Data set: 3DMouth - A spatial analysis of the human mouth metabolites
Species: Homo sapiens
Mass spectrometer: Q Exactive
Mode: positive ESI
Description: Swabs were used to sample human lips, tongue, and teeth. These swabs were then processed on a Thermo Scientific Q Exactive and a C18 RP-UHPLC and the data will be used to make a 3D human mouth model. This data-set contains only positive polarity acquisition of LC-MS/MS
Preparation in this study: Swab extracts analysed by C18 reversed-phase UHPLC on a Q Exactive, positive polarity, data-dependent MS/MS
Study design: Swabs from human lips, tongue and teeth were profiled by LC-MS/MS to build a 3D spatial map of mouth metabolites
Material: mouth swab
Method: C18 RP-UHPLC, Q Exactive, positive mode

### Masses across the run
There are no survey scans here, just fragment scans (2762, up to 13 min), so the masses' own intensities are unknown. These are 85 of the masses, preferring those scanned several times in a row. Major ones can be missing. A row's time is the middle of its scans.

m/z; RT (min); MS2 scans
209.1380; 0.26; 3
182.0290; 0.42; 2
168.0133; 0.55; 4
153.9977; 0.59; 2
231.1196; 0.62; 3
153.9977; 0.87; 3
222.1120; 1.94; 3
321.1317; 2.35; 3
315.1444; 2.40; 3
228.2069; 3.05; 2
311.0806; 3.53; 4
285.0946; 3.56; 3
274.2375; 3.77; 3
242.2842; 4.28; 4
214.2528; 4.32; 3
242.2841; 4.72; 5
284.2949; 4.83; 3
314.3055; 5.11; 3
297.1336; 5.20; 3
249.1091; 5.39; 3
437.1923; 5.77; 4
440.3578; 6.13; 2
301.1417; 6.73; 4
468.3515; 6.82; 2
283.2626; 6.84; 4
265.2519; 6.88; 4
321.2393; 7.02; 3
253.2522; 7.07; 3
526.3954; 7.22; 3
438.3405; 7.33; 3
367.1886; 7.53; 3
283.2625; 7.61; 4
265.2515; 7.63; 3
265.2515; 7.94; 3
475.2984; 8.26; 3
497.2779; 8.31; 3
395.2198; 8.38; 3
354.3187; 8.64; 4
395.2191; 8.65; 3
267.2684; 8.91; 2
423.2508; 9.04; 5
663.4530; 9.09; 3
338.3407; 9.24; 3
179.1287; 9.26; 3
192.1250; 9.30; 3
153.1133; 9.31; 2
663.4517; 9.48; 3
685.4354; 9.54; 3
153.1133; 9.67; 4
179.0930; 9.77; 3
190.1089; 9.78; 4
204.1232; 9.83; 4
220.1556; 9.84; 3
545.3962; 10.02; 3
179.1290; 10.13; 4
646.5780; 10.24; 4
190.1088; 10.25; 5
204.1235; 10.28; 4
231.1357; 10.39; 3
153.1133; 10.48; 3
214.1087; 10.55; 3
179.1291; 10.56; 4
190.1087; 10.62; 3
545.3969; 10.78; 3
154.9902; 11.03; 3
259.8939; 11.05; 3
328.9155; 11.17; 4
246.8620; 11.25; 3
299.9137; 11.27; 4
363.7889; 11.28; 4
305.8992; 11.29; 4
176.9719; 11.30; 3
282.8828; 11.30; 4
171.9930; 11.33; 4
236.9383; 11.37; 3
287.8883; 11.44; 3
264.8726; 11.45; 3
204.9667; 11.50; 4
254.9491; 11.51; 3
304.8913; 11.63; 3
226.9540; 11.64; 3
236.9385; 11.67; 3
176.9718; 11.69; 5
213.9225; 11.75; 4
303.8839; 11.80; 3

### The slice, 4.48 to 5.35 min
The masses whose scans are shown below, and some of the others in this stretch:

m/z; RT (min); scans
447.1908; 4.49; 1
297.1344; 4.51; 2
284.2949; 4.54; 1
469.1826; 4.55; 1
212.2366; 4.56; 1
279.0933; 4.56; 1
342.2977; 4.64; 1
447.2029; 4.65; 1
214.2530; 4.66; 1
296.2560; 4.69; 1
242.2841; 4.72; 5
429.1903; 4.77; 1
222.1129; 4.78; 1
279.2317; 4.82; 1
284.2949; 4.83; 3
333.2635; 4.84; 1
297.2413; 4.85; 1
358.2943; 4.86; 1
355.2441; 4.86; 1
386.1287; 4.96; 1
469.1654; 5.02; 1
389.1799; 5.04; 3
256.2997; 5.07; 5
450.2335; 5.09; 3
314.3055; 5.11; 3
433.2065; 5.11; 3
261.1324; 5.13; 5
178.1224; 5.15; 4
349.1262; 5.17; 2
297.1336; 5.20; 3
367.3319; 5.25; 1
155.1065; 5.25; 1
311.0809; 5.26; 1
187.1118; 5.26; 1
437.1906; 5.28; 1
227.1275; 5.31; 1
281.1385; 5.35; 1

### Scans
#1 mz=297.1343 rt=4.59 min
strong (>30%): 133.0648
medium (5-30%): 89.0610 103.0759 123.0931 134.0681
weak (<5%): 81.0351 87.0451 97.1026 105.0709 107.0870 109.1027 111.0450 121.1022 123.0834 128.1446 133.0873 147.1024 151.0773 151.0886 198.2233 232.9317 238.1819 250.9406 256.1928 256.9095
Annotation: Ion C15H21O6+, likely [M+H]+ of C15H20O6; structure open. (p = 0.93).
Peaks:
  89.0610 C4H9O2+
  103.0759 C5H11O2+
  133.0648 C9H9O+

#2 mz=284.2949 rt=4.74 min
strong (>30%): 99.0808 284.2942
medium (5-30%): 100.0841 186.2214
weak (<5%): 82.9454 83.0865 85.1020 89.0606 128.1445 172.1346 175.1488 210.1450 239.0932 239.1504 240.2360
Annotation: Ion C18H38NO+, likely [M+H]+ of C18H37NO; structure open. (p = 0.93).
Peaks:
  99.0808 C6H11O+
  186.2214 C12H28N+
  284.2942 C18H38NO+ precursor

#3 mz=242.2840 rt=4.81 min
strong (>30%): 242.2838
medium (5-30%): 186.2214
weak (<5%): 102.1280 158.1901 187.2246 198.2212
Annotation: Ion formula C16H36N+; adduct and structure open. (p = 1.00).
Peaks:
  102.1280 C6H16N+
  158.1901 C10H24N+
  186.2214 C12H28N+
  198.2212 C13H28N+
  242.2838 C16H36N+ precursor

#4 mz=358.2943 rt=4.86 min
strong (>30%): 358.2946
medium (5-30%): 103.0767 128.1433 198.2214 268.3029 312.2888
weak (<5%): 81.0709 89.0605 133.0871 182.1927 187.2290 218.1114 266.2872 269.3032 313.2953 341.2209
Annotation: Ion formula C20H40NO4+; adduct and structure open. (p = 0.94). Likely class: Carboxylic acids and derivatives.
Peaks:
  81.0709 C6H9+
  103.0767 C5H11O2+
  128.1433 C8H18N+
  198.2214 C13H28N+
  266.2872 C18H36N+
  268.3029 C18H38N+
  312.2888 C19H38NO2+
  358.2946 C20H40NO4+ precursor

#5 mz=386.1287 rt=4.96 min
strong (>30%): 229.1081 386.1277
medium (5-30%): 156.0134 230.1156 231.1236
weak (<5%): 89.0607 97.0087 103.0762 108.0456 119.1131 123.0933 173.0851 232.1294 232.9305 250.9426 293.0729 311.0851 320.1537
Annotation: Ion C18H20N5O3S+, likely [M+H]+ of C18H19N5O3S; structure open. (p = 0.99).
Structure candidates for C18H19N5O3S [M+H]+, most likely first:
  Nc1ccc(S(=O)(=O)Nc2nc3ccccc3nc2N2CCOCC2)cc1 (0.11)
  something else (0.89)
Peaks:
  103.0762 C5H11O2+
  108.0456 C6H6NO+
  123.0933 C7H11N2+
  173.0851 C6H13N4S+
  229.1081 C12H13N4O+
  230.1156 C12H14N4O+•
  231.1236 C12H15N4O+
  293.0729 C12H13N4O3S+
  311.0851 C17H15N2O2S+
  320.1537 C18H18N5O+
  386.1277 C18H20N5O3S+ precursor

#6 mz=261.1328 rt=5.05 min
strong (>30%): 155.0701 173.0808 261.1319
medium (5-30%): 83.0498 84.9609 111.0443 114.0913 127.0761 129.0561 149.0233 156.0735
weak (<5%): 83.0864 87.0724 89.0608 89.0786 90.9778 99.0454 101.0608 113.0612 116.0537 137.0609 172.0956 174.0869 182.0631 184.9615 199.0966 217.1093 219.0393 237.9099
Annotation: Probably not a sample metabolite as such: magnesium adduct ion, MgC12H19N3O2+. (p = 0.65)

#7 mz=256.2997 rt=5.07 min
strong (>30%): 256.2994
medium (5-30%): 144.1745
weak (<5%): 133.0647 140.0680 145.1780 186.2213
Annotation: Ion formula C17H38N+; adduct and structure open. (p = 1.00). Likely class: Organonitrogen compounds.
Peaks:
  144.1745 C9H22N+
  256.2994 C17H38N+ precursor

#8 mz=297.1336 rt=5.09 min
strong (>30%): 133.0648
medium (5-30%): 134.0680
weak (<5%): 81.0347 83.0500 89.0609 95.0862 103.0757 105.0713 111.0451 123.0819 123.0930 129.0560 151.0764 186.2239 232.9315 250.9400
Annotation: Ion C15H21O6+, likely [M+H]+ of C15H20O6; structure open. (p = 0.95).
Peaks:
  103.0757 C5H11O2+
  133.0648 C9H9O+

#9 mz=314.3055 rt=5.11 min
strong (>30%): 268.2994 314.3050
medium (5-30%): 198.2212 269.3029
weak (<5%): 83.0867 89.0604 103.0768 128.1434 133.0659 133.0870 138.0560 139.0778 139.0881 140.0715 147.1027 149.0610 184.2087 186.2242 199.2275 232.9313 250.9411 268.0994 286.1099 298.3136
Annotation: Ion C19H40NO2+, likely [M+H]+ of C19H39NO2; structure open. This scan alone may not settle the call. (p = 0.74).
Structure candidates for C19H39NO2 [M+H]+, most likely first:
  CCCCCCCCCCCC(NCCCCCC)C(=O)O (in silico) (0.11)
  something else (0.89)
Peaks:
  83.0867 C6H11+
  103.0768 C5H11O2+
  128.1434 C8H18N+
  198.2212 C13H28N+
  268.2994 C18H38N+
  314.3050 C19H40NO2+ precursor

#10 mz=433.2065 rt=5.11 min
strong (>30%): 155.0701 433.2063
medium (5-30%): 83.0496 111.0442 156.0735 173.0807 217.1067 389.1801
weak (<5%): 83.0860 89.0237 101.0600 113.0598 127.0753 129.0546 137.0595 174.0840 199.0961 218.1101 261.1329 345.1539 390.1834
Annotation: [M+H]+ of C20H32O10; best candidate, uncertain: 1,4,7,14,17,20-hexaoxacyclohexacosane-8,13,21,26-tetrone, O=C1CCCCC(=O)OCCOCCOC(=O)CCCCC(=O)OCCOCCO1. (p = 0.67). Likely class: Carboxylic acids and derivatives.
Structure candidates for C20H32O10 [M+H]+, most likely first:
  1,4,7,14,17,20-hexaoxacyclohexacosane-8,13,21,26-tetrone, O=C1CCCCC(=O)OCCOCCOC(=O)CCCCC(=O)OCCOCCO1 (0.67)
  something else (0.33)
Peaks:
  83.0496 C5H7O+
  111.0442 C6H7O2+
  127.0753 C7H11O2+
  129.0546 C6H9O3+
  173.0807 C8H13O4+
  217.1067 C10H17O5+
  389.1801 C18H29O9+
  433.2063 C20H33O10+ precursor

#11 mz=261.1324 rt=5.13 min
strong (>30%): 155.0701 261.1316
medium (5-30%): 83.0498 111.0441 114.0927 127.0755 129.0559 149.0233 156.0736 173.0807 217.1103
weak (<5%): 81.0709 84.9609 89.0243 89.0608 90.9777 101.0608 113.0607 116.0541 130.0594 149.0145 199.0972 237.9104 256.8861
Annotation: Probably not a sample metabolite as such: magnesium adduct ion, MgC12H19N3O2+. (p = 0.65)

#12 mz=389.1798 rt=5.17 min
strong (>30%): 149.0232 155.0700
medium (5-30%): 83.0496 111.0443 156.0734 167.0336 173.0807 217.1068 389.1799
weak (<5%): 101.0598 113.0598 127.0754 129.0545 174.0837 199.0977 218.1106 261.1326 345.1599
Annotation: [M+H]+ of C18H28O9; best candidate, uncertain: 1,4,7,14,17-pentaoxacyclotricosane-8,13,18,23-tetrone, O=C1CCCCC(=O)OCCOC(=O)CCCCC(=O)OCCOCCO1. (p = 0.64).
Structure candidates for C18H28O9 [M+H]+, most likely first:
  1,4,7,14,17-pentaoxacyclotricosane-8,13,18,23-tetrone, O=C1CCCCC(=O)OCCOC(=O)CCCCC(=O)OCCOCCO1 (0.64)
  something else (0.36)
Peaks:
  83.0496 C5H7O+
  111.0443 C6H7O2+
  129.0545 C6H9O3+
  149.0232 C8H5O3+
  167.0336 C8H7O4+
  173.0807 C8H13O4+
  217.1068 C10H17O5+
  389.1799 C18H29O9+ precursor

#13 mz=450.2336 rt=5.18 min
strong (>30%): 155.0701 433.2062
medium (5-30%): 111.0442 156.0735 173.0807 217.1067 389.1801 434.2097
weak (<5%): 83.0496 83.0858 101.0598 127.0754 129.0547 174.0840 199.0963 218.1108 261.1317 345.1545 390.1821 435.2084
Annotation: Likely 1,4,7,14,17,20-hexaoxacyclohexacosane-8,13,21,26-tetrone, O=C1CCCCC(=O)OCCOCCOC(=O)CCCCC(=O)OCCOCCO1 (C20H32O10, [M+NH4]+). (p = 0.74).
Structure candidates for C20H32O10 [M+NH4]+, most likely first:
  1,4,7,14,17,20-hexaoxacyclohexacosane-8,13,21,26-tetrone, O=C1CCCCC(=O)OCCOCCOC(=O)CCCCC(=O)OCCOCCO1 (0.74)
  something else (0.26)
Peaks:
  83.0496 C5H7O+
  111.0442 C6H7O2+
  173.0807 C8H13O4+
  217.1067 C10H17O5+
  389.1801 C18H29O9+
  433.2062 C20H33O10+

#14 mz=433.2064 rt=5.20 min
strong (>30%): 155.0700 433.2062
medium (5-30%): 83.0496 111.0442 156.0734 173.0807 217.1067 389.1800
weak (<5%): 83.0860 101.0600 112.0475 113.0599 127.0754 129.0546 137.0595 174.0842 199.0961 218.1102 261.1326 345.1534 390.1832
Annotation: [M+H]+ of C20H32O10; best candidate, uncertain: 1,4,7,14,17,20-hexaoxacyclohexacosane-8,13,21,26-tetrone, O=C1CCCCC(=O)OCCOCCOC(=O)CCCCC(=O)OCCOCCO1. (p = 0.67). Likely class: Carboxylic acids and derivatives.
Structure candidates for C20H32O10 [M+H]+, most likely first:
  1,4,7,14,17,20-hexaoxacyclohexacosane-8,13,21,26-tetrone, O=C1CCCCC(=O)OCCOCCOC(=O)CCCCC(=O)OCCOCCO1 (0.67)
  something else (0.33)
Peaks:
  83.0496 C5H7O+
  111.0442 C6H7O2+
  127.0754 C7H11O2+
  129.0546 C6H9O3+
  173.0807 C8H13O4+
  217.1067 C10H17O5+
  389.1800 C18H29O9+
  433.2062 C20H33O10+ precursor

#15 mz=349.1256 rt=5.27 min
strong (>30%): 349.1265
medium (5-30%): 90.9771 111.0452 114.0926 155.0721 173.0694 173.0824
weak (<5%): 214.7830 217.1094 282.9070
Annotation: Best ion formula, uncertain: C16H22NaO7+. This ion alone may not settle the call.

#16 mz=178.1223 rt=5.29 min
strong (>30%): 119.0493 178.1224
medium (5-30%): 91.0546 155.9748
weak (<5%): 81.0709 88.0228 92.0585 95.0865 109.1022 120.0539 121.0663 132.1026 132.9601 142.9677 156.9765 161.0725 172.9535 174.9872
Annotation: Ion formula C11H16NO+; adduct and structure open. This scan alone may not settle the call. (p = 0.91).
Peaks:
  91.0546 C7H7+
  119.0493 C8H7O+
  121.0663 C8H9O+
  178.1224 C11H16NO+ precursor

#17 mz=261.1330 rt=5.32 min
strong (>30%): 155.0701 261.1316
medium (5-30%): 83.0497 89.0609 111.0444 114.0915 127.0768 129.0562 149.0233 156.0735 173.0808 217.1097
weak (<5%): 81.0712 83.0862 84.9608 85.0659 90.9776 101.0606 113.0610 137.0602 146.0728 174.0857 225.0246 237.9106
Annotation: Probably not a sample metabolite as such: magnesium adduct ion, MgC12H19N3O2+. (p = 0.65)

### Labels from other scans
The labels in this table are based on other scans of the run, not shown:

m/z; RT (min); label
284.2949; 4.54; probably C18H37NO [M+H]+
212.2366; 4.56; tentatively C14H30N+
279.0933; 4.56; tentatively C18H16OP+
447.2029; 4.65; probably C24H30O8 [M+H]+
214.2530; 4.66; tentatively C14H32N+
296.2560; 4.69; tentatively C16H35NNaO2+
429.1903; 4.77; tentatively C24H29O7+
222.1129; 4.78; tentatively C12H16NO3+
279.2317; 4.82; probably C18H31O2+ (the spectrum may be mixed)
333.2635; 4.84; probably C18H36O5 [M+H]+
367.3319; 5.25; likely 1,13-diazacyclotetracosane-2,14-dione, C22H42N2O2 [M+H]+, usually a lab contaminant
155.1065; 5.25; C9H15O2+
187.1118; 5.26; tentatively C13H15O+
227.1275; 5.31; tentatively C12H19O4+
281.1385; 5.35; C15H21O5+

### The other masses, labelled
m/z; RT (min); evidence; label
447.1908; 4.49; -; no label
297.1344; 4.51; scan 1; probably C15H20O6 [M+H]+
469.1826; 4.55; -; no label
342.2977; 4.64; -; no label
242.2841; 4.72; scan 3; C16H36N+
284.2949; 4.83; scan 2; probably C18H37NO [M+H]+
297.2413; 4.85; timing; probably [M+H-2H2O]+ of the molecule that gives 333.2635 (C18H36O5)
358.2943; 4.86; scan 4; C20H40NO4+
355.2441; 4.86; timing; probably [M+Na]+ of the molecule that gives 333.2635 (C18H36O5)
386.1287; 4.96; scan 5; probably C18H19N5O3S [M+H]+
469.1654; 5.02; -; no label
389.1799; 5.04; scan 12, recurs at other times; tentatively 1,4,7,14,17-pentaoxacyclotricosane-8,13,18,23-tetrone, C18H28O9 [M+H]+, usually a lab contaminant (perhaps background, or a peak's tail)
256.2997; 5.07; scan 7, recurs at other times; C17H38N+ (perhaps background, or a peak's tail)
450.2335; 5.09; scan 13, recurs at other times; likely 1,4,7,14,17,20-hexaoxacyclohexacosane-8,13,21,26-tetrone, C20H32O10 [M+NH4]+, usually a lab contaminant (perhaps background, or a peak's tail)
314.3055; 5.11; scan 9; probably C19H39NO2 [M+H]+
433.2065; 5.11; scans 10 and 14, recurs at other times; tentatively 1,4,7,14,17,20-hexaoxacyclohexacosane-8,13,21,26-tetrone, C20H32O10 [M+H]+, usually a lab contaminant (perhaps background, or a peak's tail)
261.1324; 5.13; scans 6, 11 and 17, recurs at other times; probably a magnesium adduct ion (perhaps background, or a peak's tail)
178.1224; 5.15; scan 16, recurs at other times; probably C11H16NO+ (perhaps background, or a peak's tail)
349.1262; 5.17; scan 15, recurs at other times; tentatively C16H22NaO7+ (perhaps background, or a peak's tail)
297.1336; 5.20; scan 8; probably C15H20O6 [M+H]+
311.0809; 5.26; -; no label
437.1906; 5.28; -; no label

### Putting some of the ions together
- At 4.84 min, 3 masses probably come from one molecule, C18H36O5: 333.2635 [M+H]+, 355.2441 [M+Na]+ and 297.2413 [M+H-2H2O]+.